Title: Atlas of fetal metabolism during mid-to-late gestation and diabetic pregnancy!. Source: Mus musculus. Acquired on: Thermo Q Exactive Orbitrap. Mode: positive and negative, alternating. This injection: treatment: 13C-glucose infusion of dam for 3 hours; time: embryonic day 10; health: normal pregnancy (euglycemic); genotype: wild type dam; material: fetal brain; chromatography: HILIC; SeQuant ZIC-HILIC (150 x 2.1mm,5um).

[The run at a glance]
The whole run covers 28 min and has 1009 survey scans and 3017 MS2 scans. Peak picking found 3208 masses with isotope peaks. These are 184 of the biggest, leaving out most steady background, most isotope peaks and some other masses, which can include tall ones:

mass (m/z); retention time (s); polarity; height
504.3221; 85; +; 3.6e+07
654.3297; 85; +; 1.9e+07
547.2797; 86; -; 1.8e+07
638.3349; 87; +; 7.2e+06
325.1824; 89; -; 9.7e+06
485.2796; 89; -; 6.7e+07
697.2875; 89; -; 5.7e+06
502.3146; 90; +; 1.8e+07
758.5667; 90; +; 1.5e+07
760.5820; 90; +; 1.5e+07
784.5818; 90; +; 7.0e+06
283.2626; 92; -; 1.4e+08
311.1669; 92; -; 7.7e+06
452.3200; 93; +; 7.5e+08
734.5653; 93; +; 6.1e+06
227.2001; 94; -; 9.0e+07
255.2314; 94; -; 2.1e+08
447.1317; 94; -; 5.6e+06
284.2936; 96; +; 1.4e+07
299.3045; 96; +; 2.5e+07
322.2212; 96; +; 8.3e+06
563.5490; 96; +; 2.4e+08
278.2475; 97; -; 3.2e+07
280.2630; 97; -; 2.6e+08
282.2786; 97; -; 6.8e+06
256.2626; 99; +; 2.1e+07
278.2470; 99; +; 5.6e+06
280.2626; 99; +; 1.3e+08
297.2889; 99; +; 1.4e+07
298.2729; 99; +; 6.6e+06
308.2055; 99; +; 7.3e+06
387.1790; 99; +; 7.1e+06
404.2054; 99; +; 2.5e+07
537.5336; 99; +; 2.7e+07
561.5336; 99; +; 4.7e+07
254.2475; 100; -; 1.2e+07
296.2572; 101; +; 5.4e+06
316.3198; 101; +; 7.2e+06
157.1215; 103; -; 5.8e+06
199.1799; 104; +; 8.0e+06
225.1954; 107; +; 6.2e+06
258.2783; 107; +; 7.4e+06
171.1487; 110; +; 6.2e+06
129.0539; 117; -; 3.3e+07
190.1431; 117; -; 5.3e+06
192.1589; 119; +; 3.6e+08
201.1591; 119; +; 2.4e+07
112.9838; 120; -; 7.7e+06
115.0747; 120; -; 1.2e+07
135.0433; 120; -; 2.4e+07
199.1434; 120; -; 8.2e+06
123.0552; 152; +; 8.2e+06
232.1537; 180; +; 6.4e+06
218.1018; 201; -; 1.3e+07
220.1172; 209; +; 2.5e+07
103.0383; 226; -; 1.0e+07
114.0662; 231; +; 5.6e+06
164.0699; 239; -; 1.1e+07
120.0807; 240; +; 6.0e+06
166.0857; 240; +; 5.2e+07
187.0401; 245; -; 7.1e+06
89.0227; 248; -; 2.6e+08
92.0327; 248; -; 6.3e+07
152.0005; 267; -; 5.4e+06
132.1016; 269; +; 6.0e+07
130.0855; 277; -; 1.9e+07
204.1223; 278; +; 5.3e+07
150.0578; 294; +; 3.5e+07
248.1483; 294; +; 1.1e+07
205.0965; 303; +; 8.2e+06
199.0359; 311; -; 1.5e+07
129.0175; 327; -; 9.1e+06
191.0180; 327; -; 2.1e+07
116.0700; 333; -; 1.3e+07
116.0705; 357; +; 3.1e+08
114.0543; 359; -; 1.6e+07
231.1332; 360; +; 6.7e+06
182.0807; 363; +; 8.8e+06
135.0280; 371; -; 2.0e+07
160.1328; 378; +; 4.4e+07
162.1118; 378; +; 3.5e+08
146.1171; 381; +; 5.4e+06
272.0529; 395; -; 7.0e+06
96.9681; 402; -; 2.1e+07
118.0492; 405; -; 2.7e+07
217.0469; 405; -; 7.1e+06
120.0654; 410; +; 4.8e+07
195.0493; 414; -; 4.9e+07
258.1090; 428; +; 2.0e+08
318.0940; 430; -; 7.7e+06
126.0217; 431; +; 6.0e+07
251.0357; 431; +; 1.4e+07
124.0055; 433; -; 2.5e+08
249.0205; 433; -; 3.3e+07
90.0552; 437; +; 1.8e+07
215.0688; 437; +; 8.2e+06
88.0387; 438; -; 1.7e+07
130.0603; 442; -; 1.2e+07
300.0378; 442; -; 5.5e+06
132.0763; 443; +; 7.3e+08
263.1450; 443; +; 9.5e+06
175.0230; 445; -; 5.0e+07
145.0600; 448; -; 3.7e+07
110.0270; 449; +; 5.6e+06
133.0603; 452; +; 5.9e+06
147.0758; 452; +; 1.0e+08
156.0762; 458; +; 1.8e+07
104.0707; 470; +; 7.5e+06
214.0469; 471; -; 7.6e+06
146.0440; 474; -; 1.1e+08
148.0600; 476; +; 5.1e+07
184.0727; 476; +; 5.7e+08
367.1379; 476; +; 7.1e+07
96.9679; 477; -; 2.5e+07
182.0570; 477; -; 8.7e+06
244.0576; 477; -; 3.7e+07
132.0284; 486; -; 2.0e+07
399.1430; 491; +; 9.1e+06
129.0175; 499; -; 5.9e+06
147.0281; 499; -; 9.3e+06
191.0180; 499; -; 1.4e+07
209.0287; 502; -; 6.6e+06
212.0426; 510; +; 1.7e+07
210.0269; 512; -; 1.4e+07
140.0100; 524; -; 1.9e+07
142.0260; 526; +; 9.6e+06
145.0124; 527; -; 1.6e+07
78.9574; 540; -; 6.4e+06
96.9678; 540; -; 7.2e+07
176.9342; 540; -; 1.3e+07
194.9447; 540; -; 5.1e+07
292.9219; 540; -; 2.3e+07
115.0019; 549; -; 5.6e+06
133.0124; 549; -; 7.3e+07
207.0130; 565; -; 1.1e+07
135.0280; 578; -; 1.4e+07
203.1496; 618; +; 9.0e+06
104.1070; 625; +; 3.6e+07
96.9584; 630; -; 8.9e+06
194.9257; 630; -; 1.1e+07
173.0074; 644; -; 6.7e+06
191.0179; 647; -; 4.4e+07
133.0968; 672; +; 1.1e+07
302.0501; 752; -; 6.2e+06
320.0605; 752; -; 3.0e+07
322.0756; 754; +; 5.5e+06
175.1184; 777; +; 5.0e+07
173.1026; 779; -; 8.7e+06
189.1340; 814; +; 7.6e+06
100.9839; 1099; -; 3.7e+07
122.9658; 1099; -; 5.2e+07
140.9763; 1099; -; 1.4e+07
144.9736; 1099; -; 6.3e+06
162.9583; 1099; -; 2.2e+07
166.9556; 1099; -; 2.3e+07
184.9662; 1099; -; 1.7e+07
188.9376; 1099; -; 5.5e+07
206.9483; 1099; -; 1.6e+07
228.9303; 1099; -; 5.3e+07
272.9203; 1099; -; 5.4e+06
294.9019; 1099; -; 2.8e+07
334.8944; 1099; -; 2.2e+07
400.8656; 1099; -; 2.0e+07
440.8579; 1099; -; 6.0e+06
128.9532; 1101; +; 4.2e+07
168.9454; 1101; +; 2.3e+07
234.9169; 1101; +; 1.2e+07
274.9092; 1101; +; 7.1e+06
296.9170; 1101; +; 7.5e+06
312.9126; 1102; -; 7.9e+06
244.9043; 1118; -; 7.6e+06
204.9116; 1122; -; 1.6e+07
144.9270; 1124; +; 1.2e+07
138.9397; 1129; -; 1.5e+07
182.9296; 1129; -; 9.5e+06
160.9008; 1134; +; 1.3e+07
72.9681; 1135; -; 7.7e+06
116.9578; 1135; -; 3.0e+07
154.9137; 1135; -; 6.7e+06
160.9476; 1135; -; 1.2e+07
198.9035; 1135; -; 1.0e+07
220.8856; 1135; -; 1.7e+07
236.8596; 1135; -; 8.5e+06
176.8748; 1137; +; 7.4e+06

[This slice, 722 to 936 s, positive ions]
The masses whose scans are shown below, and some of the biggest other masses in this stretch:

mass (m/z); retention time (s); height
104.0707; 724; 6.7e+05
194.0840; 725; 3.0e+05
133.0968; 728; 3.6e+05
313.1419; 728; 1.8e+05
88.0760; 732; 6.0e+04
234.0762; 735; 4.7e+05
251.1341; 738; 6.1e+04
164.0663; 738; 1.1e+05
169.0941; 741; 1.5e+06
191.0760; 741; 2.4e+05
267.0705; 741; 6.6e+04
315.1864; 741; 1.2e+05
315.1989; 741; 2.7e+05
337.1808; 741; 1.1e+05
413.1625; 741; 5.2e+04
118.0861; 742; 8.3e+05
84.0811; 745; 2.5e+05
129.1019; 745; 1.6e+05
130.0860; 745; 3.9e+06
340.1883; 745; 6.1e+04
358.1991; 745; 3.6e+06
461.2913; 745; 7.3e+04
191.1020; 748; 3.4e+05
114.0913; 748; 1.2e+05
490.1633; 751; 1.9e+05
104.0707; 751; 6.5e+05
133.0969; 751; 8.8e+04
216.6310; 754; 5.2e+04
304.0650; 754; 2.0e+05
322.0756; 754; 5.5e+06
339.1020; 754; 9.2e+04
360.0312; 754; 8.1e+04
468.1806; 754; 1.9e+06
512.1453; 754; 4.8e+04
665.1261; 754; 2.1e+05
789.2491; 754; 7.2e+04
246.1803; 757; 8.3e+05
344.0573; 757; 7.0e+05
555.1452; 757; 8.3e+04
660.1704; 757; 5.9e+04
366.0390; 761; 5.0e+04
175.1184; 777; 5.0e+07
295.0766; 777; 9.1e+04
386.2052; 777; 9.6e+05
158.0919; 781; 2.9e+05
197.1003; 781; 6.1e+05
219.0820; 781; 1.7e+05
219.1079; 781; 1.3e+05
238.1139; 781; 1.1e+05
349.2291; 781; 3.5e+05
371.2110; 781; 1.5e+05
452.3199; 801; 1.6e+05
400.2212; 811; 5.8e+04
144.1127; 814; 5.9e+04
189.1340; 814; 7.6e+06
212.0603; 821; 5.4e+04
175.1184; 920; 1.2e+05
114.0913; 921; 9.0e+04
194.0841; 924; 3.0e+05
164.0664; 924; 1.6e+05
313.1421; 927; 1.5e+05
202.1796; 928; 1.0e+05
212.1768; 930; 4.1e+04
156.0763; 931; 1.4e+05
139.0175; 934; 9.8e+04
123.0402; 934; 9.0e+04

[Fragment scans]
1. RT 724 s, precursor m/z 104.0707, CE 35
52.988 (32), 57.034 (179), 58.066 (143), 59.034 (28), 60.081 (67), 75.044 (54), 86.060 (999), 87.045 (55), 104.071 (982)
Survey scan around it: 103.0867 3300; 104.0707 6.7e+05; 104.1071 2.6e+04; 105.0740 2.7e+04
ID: Neutral losses: H2O to 86.060, CH2O2 to 58.066. Assigned ions: 87.045 C4H7O2+, 86.060 C4H8NO+, 75.044 C3H7O2+, 60.081 C3H10N+, 58.066 C3H8N+, 57.034 C3H5O+. Tentatively 3-aminoisobutanoic acid, CC(CN)C(=O)O (C4H9NO2, [M+H]+). Estimated probability 0.62.
Ranked candidates for C4H9NO2 [M+H]+:
- 0.62 3-aminoisobutanoic acid, CC(CN)C(=O)O
- 0.38 none of these

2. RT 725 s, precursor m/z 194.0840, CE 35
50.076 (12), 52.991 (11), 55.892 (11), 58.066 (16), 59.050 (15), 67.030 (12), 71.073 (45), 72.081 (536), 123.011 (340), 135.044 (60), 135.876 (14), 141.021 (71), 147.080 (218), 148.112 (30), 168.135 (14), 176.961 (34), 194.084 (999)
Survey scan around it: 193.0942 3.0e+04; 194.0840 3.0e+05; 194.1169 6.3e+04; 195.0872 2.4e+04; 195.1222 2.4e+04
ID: Ion formula probably C7H16NO3S+. Estimated probability 0.77.

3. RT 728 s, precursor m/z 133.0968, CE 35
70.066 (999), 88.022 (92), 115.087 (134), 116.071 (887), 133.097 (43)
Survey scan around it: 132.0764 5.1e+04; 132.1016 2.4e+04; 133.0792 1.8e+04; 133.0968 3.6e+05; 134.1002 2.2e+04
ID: Neutral losses: NH3 to 116.071, H2O to 115.087. Fragment formulas: 116.071 C5H10NO2+, 70.066 C4H8N+. Likely Ornithine, NCCCC(N)C(=O)O (C5H12N2O2, [M+H]+). Estimated probability 0.83. Class: Carboxylic acids and derivatives.
Ranked candidates for C5H12N2O2 [M+H]+:
- 0.83 Ornithine, NCCCC(N)C(=O)O
- 0.17 none of these

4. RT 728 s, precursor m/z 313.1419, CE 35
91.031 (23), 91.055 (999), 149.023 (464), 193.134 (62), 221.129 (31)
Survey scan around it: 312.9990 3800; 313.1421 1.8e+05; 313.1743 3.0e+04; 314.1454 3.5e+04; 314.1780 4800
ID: Assigned product ions: 149.023 C8H5O3+, 91.055 C7H7+. Likely Benzyl butyl phthalate, CCCCOC(=O)c1ccccc1C(=O)OCc1ccccc1 or a close isomer (C19H20O4, [M+H]+). Estimated probability 0.86.

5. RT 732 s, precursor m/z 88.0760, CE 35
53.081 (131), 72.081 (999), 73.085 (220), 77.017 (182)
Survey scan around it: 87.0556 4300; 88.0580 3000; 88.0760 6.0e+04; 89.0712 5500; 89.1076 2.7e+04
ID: The ion is C4H10NO+. This scan alone may not settle the call.

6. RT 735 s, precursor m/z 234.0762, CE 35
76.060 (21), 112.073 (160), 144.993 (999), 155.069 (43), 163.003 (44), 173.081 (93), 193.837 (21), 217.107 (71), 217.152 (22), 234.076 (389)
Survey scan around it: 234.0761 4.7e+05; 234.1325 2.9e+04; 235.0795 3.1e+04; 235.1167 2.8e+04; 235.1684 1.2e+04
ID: Tentatively C[N+](C)(CCO)CCCS(=O)(=O)[O-] (C7H17NO4S, [M+Na]+). Estimated probability 0.59.
Ranked candidates for C7H17NO4S [M+Na]+:
- 0.59 C[N+](C)(CCO)CCCS(=O)(=O)[O-]
- 0.41 none of these

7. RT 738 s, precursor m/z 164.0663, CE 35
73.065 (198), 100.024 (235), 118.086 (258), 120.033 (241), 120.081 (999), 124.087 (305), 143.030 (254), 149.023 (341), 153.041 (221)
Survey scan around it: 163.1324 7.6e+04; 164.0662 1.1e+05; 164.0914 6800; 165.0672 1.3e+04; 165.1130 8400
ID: Reads as magnesium adduct ion (MgC6H10N3O+). This scan alone may not settle the call. Estimated probability 0.86.

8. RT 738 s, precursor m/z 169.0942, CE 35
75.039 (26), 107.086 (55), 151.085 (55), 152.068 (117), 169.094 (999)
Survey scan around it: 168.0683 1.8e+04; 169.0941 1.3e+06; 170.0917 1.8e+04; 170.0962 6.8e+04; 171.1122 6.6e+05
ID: Assigned product ions: 152.068 C6H11NNaO2+, 151.085 C6H12N2NaO+. The ion is C6H14N2NaO2+. Estimated probability 0.97.

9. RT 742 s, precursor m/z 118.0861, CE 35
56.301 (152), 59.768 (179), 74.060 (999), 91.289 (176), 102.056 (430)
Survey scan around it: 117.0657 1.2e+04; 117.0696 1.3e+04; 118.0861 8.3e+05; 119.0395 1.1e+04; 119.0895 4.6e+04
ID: The ion is C5H12NO2+. Estimated probability 0.99.

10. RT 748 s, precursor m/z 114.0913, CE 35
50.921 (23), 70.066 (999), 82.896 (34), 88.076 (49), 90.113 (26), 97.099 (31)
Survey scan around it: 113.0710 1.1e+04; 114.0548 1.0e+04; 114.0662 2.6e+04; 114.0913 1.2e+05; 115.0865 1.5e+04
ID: C6H12NO+; most likely C6H11NO as [M+H]+. No structure assigned. Estimated probability 0.77.
Ranked candidates for C6H11NO [M+H]+:
- 0.28 2,4,5-trimethyl-2,5-dihydro-1,3-oxazole, CC1=NC(C)OC1C
- 0.72 none of these

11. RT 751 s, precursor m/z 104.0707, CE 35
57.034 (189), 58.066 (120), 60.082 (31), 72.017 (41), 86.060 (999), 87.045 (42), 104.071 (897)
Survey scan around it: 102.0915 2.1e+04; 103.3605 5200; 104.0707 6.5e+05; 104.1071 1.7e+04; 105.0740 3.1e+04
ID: Neutral losses: H2O to 86.060, CH2O2 to 58.066. Assigned product ions: 87.045 C4H7O2+, 86.060 C4H8NO+, 58.066 C3H8N+, 57.034 C3H5O+. Tentatively 3-aminoisobutanoic acid, CC(CN)C(=O)O (C4H9NO2, [M+H]+). Estimated probability 0.62.
Ranked candidates for C4H9NO2 [M+H]+:
- 0.62 3-aminoisobutanoic acid, CC(CN)C(=O)O
- 0.38 none of these

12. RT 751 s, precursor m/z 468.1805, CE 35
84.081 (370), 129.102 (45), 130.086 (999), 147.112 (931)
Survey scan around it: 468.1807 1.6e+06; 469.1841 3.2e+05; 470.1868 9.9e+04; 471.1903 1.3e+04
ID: Low-mass fragments fit 84.081 C5H10N+. Possible markers: 84.081 (lysine or pipecolate immonium).

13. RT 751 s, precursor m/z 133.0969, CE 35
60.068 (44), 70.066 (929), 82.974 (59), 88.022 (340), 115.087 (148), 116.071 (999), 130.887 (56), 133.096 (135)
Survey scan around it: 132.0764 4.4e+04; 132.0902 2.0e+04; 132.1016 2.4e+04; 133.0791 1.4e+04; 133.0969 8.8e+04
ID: Neutral losses: NH3 to 116.071, H2O to 115.087. Peaks explained: 116.071 C5H10NO2+, 115.087 C5H11N2O+, 70.066 C4H8N+. Likely Ornithine, NCCCC(N)C(=O)O (C5H12N2O2, [M+H]+). Estimated probability 0.81.
Ranked candidates for C5H12N2O2 [M+H]+:
- 0.81 Ornithine, NCCCC(N)C(=O)O
- 0.19 none of these

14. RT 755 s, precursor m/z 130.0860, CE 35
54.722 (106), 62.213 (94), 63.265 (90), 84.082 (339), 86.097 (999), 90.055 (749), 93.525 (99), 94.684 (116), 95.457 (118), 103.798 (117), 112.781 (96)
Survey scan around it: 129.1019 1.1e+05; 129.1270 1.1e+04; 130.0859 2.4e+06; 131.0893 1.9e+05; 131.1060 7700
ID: Neutral losses: CO2 to 86.097, CH2O2 to 84.082. Fragments: 90.055 C3H8NO2+, 86.097 C5H12N+, 84.082 C5H10N+. The ion is C6H12NO2+. Estimated probability 1.00.
Ranked candidates for C6H11NO2 [M+H]+:
- 0.23 2-(prop-1-en-2-ylamino)propanoic acid, C=C(C)NC(C)C(=O)O
- 0.77 none of these

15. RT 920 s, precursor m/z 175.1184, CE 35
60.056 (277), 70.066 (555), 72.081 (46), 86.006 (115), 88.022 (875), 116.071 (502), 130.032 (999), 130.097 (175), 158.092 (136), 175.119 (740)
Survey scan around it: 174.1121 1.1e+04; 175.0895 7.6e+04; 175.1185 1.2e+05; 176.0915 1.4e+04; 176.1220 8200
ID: Neutral losses: NH3 to 158.092, CH3NO to 130.097. Assigned ions: 158.092 C6H12N3O2+, 130.097 C5H12N3O+, 116.071 C5H10NO2+, 70.066 C4H8N+. Likely Arginine, NC(N)=NCCCC(N)C(=O)O (C6H14N4O2, [M+H]+).

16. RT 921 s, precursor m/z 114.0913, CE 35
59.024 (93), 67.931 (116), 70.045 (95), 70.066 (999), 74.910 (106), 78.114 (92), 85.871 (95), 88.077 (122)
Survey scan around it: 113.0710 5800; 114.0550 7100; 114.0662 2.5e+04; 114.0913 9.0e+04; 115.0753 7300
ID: Assigned ions: 88.077 C4H10NO+, 70.066 C4H8N+. C6H12NO+; most likely C6H11NO as [M+H]+. No structure assigned. Estimated probability 0.70.
Ranked candidates for C6H11NO [M+H]+:
- 0.15 2,4,5-trimethyl-2,5-dihydro-1,3-oxazole, CC1=NC(C)OC1C
- 0.85 none of these

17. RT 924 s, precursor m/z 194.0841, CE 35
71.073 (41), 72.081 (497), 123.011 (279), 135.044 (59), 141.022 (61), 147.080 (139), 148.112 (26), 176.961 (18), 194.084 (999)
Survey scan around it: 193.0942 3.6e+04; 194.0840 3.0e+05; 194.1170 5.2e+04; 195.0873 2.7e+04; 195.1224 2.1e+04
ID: Fragment formulas: 123.011 C3H7O3S+, 72.081 C4H10N+. Ion formula probably C7H16NO3S+. Estimated probability 0.77.

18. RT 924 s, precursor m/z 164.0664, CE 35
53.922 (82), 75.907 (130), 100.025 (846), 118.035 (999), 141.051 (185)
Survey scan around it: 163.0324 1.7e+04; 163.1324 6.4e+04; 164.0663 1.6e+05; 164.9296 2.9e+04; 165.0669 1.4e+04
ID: Reads as magnesium adduct ion (MgC6H10N3O+). Estimated probability 0.87.

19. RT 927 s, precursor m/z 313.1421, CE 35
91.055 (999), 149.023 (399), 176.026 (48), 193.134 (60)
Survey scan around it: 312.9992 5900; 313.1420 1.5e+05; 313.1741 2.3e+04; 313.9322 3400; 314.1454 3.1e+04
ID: Likely Benzyl butyl phthalate, CCCCOC(=O)c1ccccc1C(=O)OCc1ccccc1 or a close isomer (C19H20O4, [M+H]+). Estimated probability 0.86.

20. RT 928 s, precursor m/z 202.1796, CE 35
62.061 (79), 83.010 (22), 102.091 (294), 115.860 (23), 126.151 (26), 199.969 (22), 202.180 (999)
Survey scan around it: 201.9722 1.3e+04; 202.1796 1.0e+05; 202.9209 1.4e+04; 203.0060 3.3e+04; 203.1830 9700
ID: Likely 4-Hydroxy-1-(2-hydroxyethyl)-2,2,6,6-tetramethylpiperidine, CC1(C)CC(O)CC(C)(C)N1CCO (C11H23NO2, [M+H]+). Estimated probability 0.75.
Ranked candidates for C11H23NO2 [M+H]+:
- 0.75 4-Hydroxy-1-(2-hydroxyethyl)-2,2,6,6-tetramethylpiperidine, CC1(C)CC(O)CC(C)(C)N1CCO
- 0.25 none of these

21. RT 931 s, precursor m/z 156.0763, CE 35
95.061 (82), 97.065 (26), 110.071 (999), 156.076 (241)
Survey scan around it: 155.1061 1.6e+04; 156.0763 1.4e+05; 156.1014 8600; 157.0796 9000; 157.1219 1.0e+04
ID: Neutral losses: CH2O2 to 110.071. Assigned ions: 110.071 C5H8N3+, 95.061 C5H7N2+. C6H10N3O2+; most likely C6H9N3O2 as [M+H]+. No structure assigned. Estimated probability 0.77.
Ranked candidates for C6H9N3O2 [M+H]+:
- 0.38 histidine, NC(Cc1c[nH]cn1)C(=O)O
- 0.04 3-Imidazolyl-alanine, NC(Cc1ncc[nH]1)C(=O)O
- 0.03 Cc1ncc(N)n1CC(=O)O (in silico)
- 0.55 none of these

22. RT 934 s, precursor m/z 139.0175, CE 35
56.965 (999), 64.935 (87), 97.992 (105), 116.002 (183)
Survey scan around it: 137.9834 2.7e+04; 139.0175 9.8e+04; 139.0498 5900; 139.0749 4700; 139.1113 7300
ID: Reads as calcium adduct ion (CaC4H7N2O+). This scan alone may not settle the call. Estimated probability 0.90.

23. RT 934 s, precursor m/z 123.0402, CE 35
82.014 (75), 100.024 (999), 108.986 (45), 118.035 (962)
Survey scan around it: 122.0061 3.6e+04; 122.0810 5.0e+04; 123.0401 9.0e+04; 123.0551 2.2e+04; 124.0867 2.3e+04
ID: Reads as magnesium adduct ion (MgC4H7N2O+). Estimated probability 0.90.

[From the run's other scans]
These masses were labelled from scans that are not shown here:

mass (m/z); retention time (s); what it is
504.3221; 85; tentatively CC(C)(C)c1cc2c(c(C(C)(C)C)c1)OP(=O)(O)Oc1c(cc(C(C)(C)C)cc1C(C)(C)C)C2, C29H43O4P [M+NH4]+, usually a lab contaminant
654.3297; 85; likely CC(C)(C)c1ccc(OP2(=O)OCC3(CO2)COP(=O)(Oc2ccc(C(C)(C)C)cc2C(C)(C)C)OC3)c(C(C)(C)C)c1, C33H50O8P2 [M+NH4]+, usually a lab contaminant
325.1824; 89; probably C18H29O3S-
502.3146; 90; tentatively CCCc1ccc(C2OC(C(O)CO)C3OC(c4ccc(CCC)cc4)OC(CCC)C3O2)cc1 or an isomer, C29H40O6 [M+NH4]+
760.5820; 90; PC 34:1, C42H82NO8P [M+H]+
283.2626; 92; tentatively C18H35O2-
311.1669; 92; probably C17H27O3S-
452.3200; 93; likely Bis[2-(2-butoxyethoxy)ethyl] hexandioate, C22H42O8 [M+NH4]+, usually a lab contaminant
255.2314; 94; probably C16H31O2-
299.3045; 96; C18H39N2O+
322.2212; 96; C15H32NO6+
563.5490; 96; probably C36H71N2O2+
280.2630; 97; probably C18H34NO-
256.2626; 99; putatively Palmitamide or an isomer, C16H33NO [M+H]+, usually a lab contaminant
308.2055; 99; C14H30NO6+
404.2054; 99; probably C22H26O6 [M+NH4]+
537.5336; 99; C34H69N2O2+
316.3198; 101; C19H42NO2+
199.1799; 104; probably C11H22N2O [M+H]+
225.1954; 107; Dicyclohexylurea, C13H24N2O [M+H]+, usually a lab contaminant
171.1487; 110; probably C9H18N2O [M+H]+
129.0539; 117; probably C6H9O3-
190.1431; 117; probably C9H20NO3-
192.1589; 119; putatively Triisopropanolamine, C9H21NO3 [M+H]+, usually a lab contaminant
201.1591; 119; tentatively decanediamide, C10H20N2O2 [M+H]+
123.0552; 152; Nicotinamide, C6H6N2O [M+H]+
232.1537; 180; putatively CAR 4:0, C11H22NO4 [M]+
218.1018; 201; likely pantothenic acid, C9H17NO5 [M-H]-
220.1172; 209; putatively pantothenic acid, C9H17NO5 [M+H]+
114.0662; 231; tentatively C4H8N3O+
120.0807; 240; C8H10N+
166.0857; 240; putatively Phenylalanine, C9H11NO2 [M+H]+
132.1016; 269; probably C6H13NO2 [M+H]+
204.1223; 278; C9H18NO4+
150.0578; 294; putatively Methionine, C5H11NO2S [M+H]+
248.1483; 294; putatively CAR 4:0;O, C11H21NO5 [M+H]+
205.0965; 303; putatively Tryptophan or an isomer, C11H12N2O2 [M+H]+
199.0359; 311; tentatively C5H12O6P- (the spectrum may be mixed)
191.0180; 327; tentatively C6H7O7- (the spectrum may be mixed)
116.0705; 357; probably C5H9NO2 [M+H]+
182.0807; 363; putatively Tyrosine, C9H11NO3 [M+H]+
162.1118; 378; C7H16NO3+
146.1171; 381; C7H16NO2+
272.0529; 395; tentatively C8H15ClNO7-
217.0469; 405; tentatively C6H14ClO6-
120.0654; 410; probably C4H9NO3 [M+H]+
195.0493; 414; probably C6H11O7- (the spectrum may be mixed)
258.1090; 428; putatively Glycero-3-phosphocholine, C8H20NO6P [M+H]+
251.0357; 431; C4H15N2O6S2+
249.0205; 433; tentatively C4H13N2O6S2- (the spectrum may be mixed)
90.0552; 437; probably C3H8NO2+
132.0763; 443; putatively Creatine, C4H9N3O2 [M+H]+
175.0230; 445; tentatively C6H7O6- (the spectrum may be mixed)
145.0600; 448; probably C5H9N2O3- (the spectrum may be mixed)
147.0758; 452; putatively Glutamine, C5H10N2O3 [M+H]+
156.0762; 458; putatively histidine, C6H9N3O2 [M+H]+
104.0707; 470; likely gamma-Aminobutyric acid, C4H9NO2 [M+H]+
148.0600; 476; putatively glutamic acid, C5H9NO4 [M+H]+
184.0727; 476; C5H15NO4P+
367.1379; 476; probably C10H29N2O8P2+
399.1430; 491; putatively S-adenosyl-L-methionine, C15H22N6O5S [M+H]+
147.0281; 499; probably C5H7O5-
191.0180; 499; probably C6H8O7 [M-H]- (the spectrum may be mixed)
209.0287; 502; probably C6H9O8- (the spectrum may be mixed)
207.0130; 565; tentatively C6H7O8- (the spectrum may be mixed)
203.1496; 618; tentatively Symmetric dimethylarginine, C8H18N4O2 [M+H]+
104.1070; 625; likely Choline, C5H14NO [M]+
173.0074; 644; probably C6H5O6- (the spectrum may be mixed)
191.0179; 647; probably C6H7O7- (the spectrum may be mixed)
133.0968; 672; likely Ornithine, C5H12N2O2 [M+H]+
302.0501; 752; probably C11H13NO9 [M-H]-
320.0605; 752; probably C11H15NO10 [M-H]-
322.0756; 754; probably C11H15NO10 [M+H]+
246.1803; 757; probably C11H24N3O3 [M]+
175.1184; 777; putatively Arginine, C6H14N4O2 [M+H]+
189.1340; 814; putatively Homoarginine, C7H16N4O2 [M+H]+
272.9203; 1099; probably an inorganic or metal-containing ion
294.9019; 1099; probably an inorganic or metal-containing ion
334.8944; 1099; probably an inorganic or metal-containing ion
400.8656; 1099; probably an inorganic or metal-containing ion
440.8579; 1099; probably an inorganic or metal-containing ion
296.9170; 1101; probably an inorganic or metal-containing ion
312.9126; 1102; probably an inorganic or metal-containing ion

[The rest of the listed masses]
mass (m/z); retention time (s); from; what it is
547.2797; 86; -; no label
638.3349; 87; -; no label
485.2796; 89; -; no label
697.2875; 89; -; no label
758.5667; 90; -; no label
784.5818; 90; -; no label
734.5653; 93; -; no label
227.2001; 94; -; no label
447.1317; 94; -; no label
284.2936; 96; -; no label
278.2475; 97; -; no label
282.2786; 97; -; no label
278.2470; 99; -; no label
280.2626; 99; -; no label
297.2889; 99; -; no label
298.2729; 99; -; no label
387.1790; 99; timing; probably [M+H]+ of the molecule that gives 404.2054 (C22H26O6)
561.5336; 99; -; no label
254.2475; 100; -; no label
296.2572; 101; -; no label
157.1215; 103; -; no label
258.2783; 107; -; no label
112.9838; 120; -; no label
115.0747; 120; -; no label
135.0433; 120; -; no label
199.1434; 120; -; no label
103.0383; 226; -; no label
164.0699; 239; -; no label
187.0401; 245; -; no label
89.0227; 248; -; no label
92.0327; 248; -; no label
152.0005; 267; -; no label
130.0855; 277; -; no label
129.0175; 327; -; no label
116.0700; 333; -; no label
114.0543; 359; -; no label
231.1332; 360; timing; probably [2M+H]+ of the molecule that gives 116.0705 (C5H9NO2)
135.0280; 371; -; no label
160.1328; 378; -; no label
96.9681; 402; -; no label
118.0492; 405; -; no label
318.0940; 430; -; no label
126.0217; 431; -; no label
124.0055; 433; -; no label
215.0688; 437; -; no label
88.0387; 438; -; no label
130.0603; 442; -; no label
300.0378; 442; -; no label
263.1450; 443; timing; probably [2M+H]+ of the molecule that gives 132.0763 (putatively Creatine)
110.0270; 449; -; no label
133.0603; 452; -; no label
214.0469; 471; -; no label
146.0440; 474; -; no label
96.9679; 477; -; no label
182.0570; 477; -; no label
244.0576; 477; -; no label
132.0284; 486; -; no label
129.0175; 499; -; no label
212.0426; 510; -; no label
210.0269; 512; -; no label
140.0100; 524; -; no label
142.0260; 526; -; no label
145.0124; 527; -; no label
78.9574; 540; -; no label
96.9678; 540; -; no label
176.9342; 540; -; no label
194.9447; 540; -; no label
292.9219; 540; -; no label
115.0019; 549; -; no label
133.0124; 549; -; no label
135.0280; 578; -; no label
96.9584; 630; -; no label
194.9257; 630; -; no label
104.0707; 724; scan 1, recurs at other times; tentatively 3-aminoisobutanoic acid, C4H9NO2 [M+H]+ (perhaps background, or a peak's tail)
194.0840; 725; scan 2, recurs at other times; tentatively C7H16NO3S+ (perhaps background, or a peak's tail)
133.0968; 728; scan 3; likely Ornithine, C5H12N2O2 [M+H]+
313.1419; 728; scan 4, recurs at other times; likely Benzyl butyl phthalate or an isomer, C19H20O4 [M+H]+, usually a lab contaminant (perhaps background, or a peak's tail)
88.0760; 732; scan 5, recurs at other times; probably C4H10NO+ (perhaps background, or a peak's tail)
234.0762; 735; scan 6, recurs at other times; tentatively C[N+](C)(CCO)CCCS(=O)(=O)[O-], C7H17NO4S [M+Na]+, usually a lab contaminant (perhaps background, or a peak's tail)
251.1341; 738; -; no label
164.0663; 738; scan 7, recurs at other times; probably a magnesium adduct ion (perhaps background, or a peak's tail)
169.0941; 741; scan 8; C6H14N2NaO2+, which with 191.0760 and 315.1989 fits [M+Na]+ of C6H14N2O2
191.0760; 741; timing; probably [M+2Na-H]+ of the molecule that gives 169.0941 (C6H14N2O2)
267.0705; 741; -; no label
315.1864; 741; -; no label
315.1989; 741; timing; probably [2M+Na]+ of the molecule that gives 169.0941 (C6H14N2O2)
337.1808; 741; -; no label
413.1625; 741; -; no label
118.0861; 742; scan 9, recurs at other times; C5H12NO2+ (perhaps background, or a peak's tail)
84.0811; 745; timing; probably an in-source fragment of the molecule that gives 130.0860 (C6H12NO2+)
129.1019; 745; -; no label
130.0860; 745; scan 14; C6H12NO2+
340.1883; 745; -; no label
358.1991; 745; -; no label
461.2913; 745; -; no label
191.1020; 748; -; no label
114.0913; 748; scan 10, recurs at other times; probably C6H11NO [M+H]+ (perhaps background, or a peak's tail)
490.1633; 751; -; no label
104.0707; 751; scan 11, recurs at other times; tentatively 3-aminoisobutanoic acid, C4H9NO2 [M+H]+ (perhaps background, or a peak's tail)
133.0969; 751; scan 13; likely Ornithine, C5H12N2O2 [M+H]+
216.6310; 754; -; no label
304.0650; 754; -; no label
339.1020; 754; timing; probably [M+NH4]+ of the molecule that gives 322.0756 (C11H15NO10)
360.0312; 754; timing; probably [M+K]+ of the molecule that gives 322.0756 (C11H15NO10)
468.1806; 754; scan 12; no label
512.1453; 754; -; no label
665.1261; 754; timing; probably [2M+Na]+ of the molecule that gives 322.0756 (C11H15NO10)
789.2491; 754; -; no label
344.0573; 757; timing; probably [M+Na]+ of the molecule that gives 322.0756 (C11H15NO10)
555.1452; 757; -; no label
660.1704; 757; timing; probably [2M+NH4]+ of the molecule that gives 322.0756 (C11H15NO10)
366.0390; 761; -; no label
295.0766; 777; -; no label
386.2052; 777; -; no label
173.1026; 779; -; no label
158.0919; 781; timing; probably [M+H-NH3]+ of the molecule that gives 175.1184 (putatively Arginine)
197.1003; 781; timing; probably [M+Na]+ of the molecule that gives 175.1184 (putatively Arginine)
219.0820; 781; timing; probably [M+2Na-H]+ of the molecule that gives 175.1184 (putatively Arginine)
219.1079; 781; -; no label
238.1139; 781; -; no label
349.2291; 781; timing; probably [2M+H]+ of the molecule that gives 175.1184 (putatively Arginine)
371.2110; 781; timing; probably [2M+Na]+ of the molecule that gives 175.1184 (putatively Arginine)
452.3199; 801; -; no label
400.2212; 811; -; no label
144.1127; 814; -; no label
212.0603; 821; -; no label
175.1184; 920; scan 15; likely Arginine, C6H14N4O2 [M+H]+
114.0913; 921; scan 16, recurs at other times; probably C6H11NO [M+H]+ (perhaps background, or a peak's tail)
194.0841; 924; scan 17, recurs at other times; tentatively C7H16NO3S+ (perhaps background, or a peak's tail)
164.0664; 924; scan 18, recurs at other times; probably a magnesium adduct ion (perhaps background, or a peak's tail)
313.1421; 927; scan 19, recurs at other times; likely Benzyl butyl phthalate or an isomer, C19H20O4 [M+H]+, usually a lab contaminant (perhaps background, or a peak's tail)
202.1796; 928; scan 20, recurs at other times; likely 4-Hydroxy-1-(2-hydroxyethyl)-2,2,6,6-tetramethylpiperidine, C11H23NO2 [M+H]+, usually a lab contaminant (perhaps background, or a peak's tail)
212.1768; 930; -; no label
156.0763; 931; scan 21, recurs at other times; probably C6H9N3O2 [M+H]+ (perhaps background, or a peak's tail)
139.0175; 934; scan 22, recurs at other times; probably a calcium adduct ion (perhaps background, or a peak's tail)
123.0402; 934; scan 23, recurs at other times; probably a magnesium adduct ion (perhaps background, or a peak's tail)
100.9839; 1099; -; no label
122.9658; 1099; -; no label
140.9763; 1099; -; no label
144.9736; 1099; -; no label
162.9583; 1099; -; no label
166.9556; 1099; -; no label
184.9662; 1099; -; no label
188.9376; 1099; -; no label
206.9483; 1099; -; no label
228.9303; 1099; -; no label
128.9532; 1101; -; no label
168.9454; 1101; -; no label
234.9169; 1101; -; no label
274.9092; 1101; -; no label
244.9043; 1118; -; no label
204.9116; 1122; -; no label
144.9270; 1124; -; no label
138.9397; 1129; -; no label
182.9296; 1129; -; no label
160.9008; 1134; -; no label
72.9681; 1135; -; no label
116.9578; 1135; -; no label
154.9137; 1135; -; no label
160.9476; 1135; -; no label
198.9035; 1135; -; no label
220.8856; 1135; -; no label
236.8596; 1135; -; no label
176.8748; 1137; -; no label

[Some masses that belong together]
- At 99 s, 2 masses probably come from one molecule, C22H26O6: 404.2054 [M+NH4]+ and 387.1790 [M+H]+.
- At 357 s, 2 masses probably come from one molecule, C5H9NO2: 116.0705 [M+H]+ and 231.1332 [2M+H]+.
- At 443 s, 2 masses probably come from one molecule, putatively Creatine (C4H9N3O2): 132.0763 [M+H]+ and 263.1450 [2M+H]+.
- At 741 s, 3 masses probably come from one molecule, C6H14N2O2: 169.0941 [M+Na]+, 191.0760 [M+2Na-H]+ and 315.1989 [2M+Na]+.
- At 754 s, 6 masses probably come from one molecule, C11H15NO10: 322.0756 [M+H]+, 344.0573 [M+Na]+, 339.1020 [M+NH4]+, 360.0312 [M+K]+, 665.1261 [2M+Na]+ and 660.1704 [2M+NH4]+.
- At 777 s, 6 masses probably come from one molecule, putatively Arginine (C6H14N4O2): 175.1184 [M+H]+, 197.1003 [M+Na]+, 219.0820 [M+2Na-H]+, 349.2291 [2M+H]+, 371.2110 [2M+Na]+ and 158.0919 [M+H-NH3]+.